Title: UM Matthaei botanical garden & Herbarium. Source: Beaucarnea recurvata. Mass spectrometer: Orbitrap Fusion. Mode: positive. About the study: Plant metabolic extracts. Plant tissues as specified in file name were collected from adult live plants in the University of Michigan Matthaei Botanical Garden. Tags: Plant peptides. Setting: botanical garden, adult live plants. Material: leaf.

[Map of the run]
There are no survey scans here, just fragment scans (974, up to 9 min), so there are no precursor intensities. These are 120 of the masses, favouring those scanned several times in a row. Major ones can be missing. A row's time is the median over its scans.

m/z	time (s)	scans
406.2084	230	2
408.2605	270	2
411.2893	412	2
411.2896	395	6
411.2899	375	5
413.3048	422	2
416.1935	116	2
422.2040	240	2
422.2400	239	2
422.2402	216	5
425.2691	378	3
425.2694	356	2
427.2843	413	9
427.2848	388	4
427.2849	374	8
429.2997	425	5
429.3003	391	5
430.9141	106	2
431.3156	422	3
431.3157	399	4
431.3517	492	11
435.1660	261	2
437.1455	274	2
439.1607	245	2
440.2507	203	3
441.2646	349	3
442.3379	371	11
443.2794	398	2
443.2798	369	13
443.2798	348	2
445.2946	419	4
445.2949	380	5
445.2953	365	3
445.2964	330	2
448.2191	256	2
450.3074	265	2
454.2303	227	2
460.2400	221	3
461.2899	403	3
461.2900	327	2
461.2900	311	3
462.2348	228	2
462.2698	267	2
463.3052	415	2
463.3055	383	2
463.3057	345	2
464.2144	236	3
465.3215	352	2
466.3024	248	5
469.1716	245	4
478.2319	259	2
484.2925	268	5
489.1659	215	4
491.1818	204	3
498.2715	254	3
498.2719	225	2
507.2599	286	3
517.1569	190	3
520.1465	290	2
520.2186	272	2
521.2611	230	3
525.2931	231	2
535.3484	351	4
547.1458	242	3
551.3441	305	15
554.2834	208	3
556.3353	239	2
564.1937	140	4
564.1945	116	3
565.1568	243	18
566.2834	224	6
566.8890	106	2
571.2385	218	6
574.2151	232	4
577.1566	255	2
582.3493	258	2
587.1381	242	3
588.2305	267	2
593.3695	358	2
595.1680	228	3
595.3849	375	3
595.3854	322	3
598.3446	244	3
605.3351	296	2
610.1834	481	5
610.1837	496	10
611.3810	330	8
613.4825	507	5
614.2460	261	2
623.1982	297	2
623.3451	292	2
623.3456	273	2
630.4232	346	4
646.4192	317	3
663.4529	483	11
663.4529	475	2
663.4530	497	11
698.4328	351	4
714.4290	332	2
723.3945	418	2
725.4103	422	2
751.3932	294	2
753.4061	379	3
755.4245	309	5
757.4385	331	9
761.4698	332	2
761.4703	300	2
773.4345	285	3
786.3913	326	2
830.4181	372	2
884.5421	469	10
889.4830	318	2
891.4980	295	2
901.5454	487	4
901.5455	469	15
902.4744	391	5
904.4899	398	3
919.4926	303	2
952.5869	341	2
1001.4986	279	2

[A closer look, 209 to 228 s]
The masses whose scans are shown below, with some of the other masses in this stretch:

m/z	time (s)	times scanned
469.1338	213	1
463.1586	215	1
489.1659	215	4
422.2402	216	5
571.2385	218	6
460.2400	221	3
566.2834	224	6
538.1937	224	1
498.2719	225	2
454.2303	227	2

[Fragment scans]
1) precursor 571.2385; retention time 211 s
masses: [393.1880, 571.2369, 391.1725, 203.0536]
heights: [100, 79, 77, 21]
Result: C25H40NaO13+; most likely C25H40O13 as [M+Na]+. No structure assigned.
Peaks: 571.2369 precursor | 393.1880 C19H30NaO7+ (loss of C6H10O6) | 391.1725 C19H28NaO7+ (loss of C6H12O6) | 203.0536 C6H12NaO6+
Candidates for C25H40O13 [M+Na]+, with the chance of each: 10% CC(C=CC1C(COC2OC(CO)C(O)C(O)C2O)=CC(=O)CC1(C)C)OC1OC(CO)C(O)C(O)C1O | 90% not listed

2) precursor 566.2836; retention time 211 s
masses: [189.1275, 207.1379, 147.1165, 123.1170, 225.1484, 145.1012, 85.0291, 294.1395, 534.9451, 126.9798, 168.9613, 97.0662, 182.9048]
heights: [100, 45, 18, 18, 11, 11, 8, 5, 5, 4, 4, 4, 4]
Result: C25H44NO13+; most likely C25H40O13 as [M+NH4]+. No structure assigned. Another ion of the same compound would help confirm this.
Peaks: 225.1484 C13H21O3+ | 207.1379 C13H19O2+ | 189.1275 C13H17O+ | 147.1165 C11H15+ | 145.1012 C11H13+ | 123.1170 C9H15+ | 85.0291 C4H5O2+

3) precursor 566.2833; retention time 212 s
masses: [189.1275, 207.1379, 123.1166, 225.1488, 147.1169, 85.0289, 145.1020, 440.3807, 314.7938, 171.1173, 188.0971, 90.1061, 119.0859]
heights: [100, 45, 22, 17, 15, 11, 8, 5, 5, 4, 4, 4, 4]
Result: Small ions: 147.1169 C11H15+, 145.1020 C11H13+, 123.1166 C9H15+, 85.0289 C4H5O2+. Candidate ion formulas, none certain: C25H44NO13+ 0.42. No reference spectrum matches.

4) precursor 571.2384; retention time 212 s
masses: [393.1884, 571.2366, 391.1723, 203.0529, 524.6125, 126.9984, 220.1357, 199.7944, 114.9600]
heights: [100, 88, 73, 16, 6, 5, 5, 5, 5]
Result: C25H40NaO13+; most likely C25H40O13 as [M+Na]+. No structure assigned.
Peaks: 571.2366 precursor | 393.1884 C19H30NaO7+ (loss of C6H10O6) | 391.1723 C19H28NaO7+ (loss of C6H12O6) | 203.0529 C6H12NaO6+
Candidates for C25H40O13 [M+Na]+, with the chance of each: 10% CC(C=CC1C(COC2OC(CO)C(O)C(O)C2O)=CC(=O)CC1(C)C)OC1OC(CO)C(O)C(O)C1O | 90% not listed

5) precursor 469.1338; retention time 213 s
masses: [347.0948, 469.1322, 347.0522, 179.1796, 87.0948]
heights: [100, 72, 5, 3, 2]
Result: C19H26NaO12+; most likely C19H26O12 as [M+Na]+. No structure assigned. This scan alone may not settle the call.
Peaks: 469.1322 precursor | 347.0948 C12H20NaO10+ (loss of C7H6O2)

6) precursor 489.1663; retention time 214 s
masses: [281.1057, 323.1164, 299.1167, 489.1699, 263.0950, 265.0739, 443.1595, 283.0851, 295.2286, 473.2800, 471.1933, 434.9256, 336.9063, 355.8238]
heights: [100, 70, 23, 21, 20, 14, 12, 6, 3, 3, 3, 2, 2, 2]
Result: Candidate ion formulas, none certain: C27H25N2O7+ 0.43. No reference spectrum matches.

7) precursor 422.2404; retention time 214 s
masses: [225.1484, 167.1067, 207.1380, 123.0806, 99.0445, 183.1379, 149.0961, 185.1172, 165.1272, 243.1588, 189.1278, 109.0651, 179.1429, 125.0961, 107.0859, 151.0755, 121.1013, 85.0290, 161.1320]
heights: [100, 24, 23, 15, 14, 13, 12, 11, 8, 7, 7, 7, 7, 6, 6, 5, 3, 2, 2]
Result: C19H36NO9+; most likely C19H32O9 as [M+NH4]+. No structure assigned.
Peaks: 243.1588 C13H23O4+ (loss of C6H13NO5) | 225.1484 C13H21O3+ (loss of C6H15NO6) | 207.1380 C13H19O2+ | 189.1278 C13H17O+ | 185.1172 C10H17O3+ | 183.1379 C11H19O2+ | 179.1429 C12H19O+ | 167.1067 C10H15O2+ | 165.1272 C11H17O+ | 151.0755 C9H11O2+ | 149.0961 C10H13O+ | 125.0961 C8H13O+ | 123.0806 C8H11O+ | 109.0651 C7H9O+ | 107.0859 C8H11+ | 99.0445 C5H7O2+

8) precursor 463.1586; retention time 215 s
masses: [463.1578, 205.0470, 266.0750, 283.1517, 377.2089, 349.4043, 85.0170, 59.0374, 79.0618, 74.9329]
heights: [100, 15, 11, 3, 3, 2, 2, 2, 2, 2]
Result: [M+Na]+ of C21H28O10; best candidate, uncertain: COc1cc(C(O)C(CO)Oc2c(OC)cc(C(O)C(O)CO)cc2OC)ccc1O. This scan alone may not settle the call.
Peaks: 463.1578 precursor | 283.1517 C13H24NaO5+ (loss of C8H4O5) | 266.0750 C11H15NaO6+• | 205.0470 C9H10NaO4+
Candidates for C21H28O10 [M+Na]+, with the chance of each: 53% COc1cc(C(O)C(CO)Oc2c(OC)cc(C(O)C(O)CO)cc2OC)ccc1O | 47% not listed

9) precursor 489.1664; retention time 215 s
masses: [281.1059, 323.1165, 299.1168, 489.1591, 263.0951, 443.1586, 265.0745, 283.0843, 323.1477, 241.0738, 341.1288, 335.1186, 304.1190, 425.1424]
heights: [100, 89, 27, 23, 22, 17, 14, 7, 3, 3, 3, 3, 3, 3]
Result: Candidate ion formulas, none certain: C27H25N2O7+ 0.59. The first would be C27H24N2O7 as [M+H]+. If C27H25N2O7+: fragments: 443.1586 C26H23N2O5+, 323.1165 C22H15N2O+, 299.1168 C20H15N2O+. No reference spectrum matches.

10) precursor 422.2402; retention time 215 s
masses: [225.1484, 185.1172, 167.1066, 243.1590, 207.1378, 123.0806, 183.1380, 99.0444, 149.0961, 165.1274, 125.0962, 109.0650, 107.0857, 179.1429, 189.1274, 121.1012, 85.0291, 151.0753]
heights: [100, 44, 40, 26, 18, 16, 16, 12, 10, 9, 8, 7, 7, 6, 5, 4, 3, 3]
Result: C19H36NO9+; most likely C19H32O9 as [M+NH4]+. No structure assigned.
Peaks: 243.1590 C13H23O4+ (loss of C6H13NO5) | 225.1484 C13H21O3+ (loss of C6H15NO6) | 207.1378 C13H19O2+ | 189.1274 C13H17O+ | 185.1172 C10H17O3+ | 183.1380 C11H19O2+ | 179.1429 C12H19O+ | 167.1066 C10H15O2+ | 165.1274 C11H17O+ | 149.0961 C10H13O+ | 125.0962 C8H13O+ | 123.0806 C8H11O+ | 109.0650 C7H9O+ | 107.0857 C8H11+ | 99.0444 C5H7O2+

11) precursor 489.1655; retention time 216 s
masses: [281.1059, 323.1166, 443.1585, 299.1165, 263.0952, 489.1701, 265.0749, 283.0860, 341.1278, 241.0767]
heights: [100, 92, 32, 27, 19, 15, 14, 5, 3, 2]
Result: Candidate ion formulas, none certain: C27H25N2O7+ 0.77. The first would be C27H24N2O7 as [M+H]+. If C27H25N2O7+: assigned ions: 443.1585 C26H23N2O5+, 323.1166 C22H15N2O+, 283.0860 C19H11N2O+. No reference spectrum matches.

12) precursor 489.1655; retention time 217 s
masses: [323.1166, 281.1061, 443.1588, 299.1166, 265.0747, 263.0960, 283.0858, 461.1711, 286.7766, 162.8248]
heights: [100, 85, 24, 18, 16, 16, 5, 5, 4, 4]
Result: Mass differences fit CH2O2 to 443.1588. Candidate ion formulas, none certain: C18H33O13S+ 0.32. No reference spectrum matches.

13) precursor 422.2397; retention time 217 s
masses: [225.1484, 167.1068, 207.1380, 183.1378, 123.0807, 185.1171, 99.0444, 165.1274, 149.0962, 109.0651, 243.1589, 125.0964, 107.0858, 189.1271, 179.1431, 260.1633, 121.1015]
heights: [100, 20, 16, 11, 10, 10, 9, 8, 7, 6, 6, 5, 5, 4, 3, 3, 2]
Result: C19H36NO9+; most likely C19H32O9 as [M+NH4]+. No structure assigned.
Peaks: 243.1589 C13H23O4+ (loss of C6H13NO5) | 225.1484 C13H21O3+ (loss of C6H15NO6) | 207.1380 C13H19O2+ | 189.1271 C13H17O+ | 185.1171 C10H17O3+ | 183.1378 C11H19O2+ | 167.1068 C10H15O2+ | 165.1274 C11H17O+ | 149.0962 C10H13O+ | 125.0964 C8H13O+ | 123.0807 C8H11O+ | 109.0651 C7H9O+ | 107.0858 C8H11+ | 99.0444 C5H7O2+

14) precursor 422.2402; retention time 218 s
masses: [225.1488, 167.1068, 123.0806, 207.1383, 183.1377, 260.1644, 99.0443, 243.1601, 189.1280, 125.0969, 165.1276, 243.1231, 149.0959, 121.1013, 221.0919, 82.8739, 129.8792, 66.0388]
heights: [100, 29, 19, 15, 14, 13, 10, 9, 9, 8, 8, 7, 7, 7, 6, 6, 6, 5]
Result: C19H36NO9+; most likely C19H32O9 as [M+NH4]+. No structure assigned.
Peaks: 260.1644 C16H22NO2+ | 243.1601 C13H23O4+ (loss of C6H13NO5) | 243.1231 C12H19O5+ (loss of C7H17NO4) | 225.1488 C13H21O3+ (loss of C6H15NO6) | 207.1383 C13H19O2+ | 189.1280 C13H17O+ | 183.1377 C11H19O2+ | 167.1068 C10H15O2+ | 165.1276 C11H17O+ | 149.0959 C10H13O+ | 125.0969 C8H13O+ | 123.0806 C8H11O+ | 121.1013 C9H13+ | 99.0443 C5H7O2+

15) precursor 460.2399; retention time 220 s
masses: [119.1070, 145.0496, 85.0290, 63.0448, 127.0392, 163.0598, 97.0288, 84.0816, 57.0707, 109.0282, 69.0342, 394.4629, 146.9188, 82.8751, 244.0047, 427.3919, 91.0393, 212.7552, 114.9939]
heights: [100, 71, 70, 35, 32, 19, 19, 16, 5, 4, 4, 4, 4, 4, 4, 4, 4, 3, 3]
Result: C18H38NO12+; most likely C18H34O12 as [M+NH4]+. No structure assigned. Likely class: Organooxygen compounds.
Peaks: 163.0598 C6H11O5+ | 145.0496 C6H9O4+ | 127.0392 C6H7O3+ | 119.1070 C6H15O2+ | 109.0282 C6H5O2+ | 97.0288 C5H5O2+ | 85.0290 C4H5O2+ | 69.0342 C4H5O+ | 63.0448 C2H7O2+ | 57.0707 C4H9+
Candidates for C18H34O12 [M+NH4]+, with the chance of each: 6% CCCCOCCOC1OC(CO)C(OC2OC(CO)C(O)C(O)C2O)C(O)C1O (in silico) | 4% CCCCOCCOC1OC(COC2OC(CO)C(O)C(O)C2O)C(O)C(O)C1O (in silico) | 90% not listed

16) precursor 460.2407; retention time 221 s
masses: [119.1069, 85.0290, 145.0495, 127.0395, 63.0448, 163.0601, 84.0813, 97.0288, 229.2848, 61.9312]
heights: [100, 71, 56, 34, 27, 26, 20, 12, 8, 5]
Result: C18H38NO12+; most likely C18H34O12 as [M+NH4]+. No structure assigned. Likely class: Organooxygen compounds.
Peaks: 163.0601 C6H11O5+ | 145.0495 C6H9O4+ | 127.0395 C6H7O3+ | 119.1069 C6H15O2+ | 97.0288 C5H5O2+ | 85.0290 C4H5O2+ | 63.0448 C2H7O2+
Candidates for C18H34O12 [M+NH4]+, with the chance of each: 6% CCCCOCCOC1OC(CO)C(OC2OC(CO)C(O)C(O)C2O)C(O)C1O (in silico) | 4% CCCCOCCOC1OC(COC2OC(CO)C(O)C(O)C2O)C(O)C(O)C1O (in silico) | 90% not listed

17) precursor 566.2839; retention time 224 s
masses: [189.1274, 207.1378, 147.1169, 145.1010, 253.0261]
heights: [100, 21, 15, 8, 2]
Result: C25H44NO13+; most likely C25H40O13 as [M+NH4]+. No structure assigned. This scan alone may not settle the call.
Peaks: 207.1378 C13H19O2+ | 189.1274 C13H17O+ | 147.1169 C11H15+ | 145.1010 C11H13+

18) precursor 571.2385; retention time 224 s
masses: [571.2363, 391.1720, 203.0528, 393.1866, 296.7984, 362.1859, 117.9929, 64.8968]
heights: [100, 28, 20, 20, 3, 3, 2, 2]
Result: C25H40NaO13+; most likely C25H40O13 as [M+Na]+. No structure assigned.
Peaks: 571.2363 precursor | 391.1720 C19H28NaO7+ (loss of C6H12O6) | 203.0528 C6H12NaO6+
Candidates for C25H40O13 [M+Na]+, with the chance of each: 10% CC(C=CC1C(COC2OC(CO)C(O)C(O)C2O)=CC(=O)CC1(C)C)OC1OC(CO)C(O)C(O)C1O | 90% not listed

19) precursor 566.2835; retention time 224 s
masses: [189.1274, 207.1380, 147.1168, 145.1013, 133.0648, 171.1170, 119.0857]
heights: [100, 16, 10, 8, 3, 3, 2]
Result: C25H44NO13+; most likely C25H40O13 as [M+NH4]+. No structure assigned. This scan alone may not settle the call.
Peaks: 207.1380 C13H19O2+ | 189.1274 C13H17O+ | 147.1168 C11H15+ | 145.1013 C11H13+

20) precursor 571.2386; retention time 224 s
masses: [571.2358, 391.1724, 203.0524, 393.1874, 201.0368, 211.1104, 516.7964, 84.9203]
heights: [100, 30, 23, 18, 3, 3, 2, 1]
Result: C25H40NaO13+; most likely C25H40O13 as [M+Na]+. No structure assigned.
Peaks: 571.2358 precursor | 393.1874 C19H30NaO7+ (loss of C6H10O6) | 391.1724 C19H28NaO7+ (loss of C6H12O6) | 211.1104 C13H16NaO+ | 203.0524 C6H12NaO6+ | 201.0368 C6H10NaO6+
Candidates for C25H40O13 [M+Na]+, with the chance of each: 10% CC(C=CC1C(COC2OC(CO)C(O)C(O)C2O)=CC(=O)CC1(C)C)OC1OC(CO)C(O)C(O)C1O | 90% not listed

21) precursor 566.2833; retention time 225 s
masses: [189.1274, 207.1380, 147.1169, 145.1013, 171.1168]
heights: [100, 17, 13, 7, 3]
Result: C25H44NO13+; most likely C25H40O13 as [M+NH4]+. No structure assigned. This scan alone may not settle the call.
Peaks: 207.1380 C13H19O2+ | 189.1274 C13H17O+ | 147.1169 C11H15+ | 145.1013 C11H13+

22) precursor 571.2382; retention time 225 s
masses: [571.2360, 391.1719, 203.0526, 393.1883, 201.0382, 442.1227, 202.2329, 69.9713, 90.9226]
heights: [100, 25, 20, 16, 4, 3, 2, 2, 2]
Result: C25H40NaO13+; most likely C25H40O13 as [M+Na]+. No structure assigned.
Peaks: 571.2360 precursor | 393.1883 C19H30NaO7+ (loss of C6H10O6) | 391.1719 C19H28NaO7+ (loss of C6H12O6) | 203.0526 C6H12NaO6+ | 201.0382 C6H10NaO6+
Candidates for C25H40O13 [M+Na]+, with the chance of each: 10% CC(C=CC1C(COC2OC(CO)C(O)C(O)C2O)=CC(=O)CC1(C)C)OC1OC(CO)C(O)C(O)C1O | 90% not listed

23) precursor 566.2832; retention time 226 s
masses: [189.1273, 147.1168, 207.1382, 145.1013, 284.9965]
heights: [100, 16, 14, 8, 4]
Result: C25H44NO13+; most likely C25H40O13 as [M+NH4]+. No structure assigned. This scan alone may not settle the call.
Peaks: 207.1382 C13H19O2+ | 189.1273 C13H17O+ | 147.1168 C11H15+ | 145.1013 C11H13+

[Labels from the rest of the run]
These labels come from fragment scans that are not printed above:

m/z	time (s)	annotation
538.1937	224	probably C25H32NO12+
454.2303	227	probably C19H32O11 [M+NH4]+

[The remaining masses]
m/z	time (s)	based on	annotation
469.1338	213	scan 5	probably C19H26O12 [M+Na]+
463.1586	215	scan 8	tentatively COc1cc(C(O)C(CO)Oc2c(OC)cc(C(O)C(O)CO)cc2OC)ccc1O, C21H28O10 [M+Na]+
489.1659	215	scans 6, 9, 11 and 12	unassigned
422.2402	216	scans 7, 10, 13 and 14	probably C19H32O9 [M+NH4]+
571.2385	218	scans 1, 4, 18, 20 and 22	probably C25H40O13 [M+Na]+
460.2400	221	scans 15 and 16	probably C18H34O12 [M+NH4]+
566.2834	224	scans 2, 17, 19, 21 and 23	probably C25H40O13 [M+NH4]+
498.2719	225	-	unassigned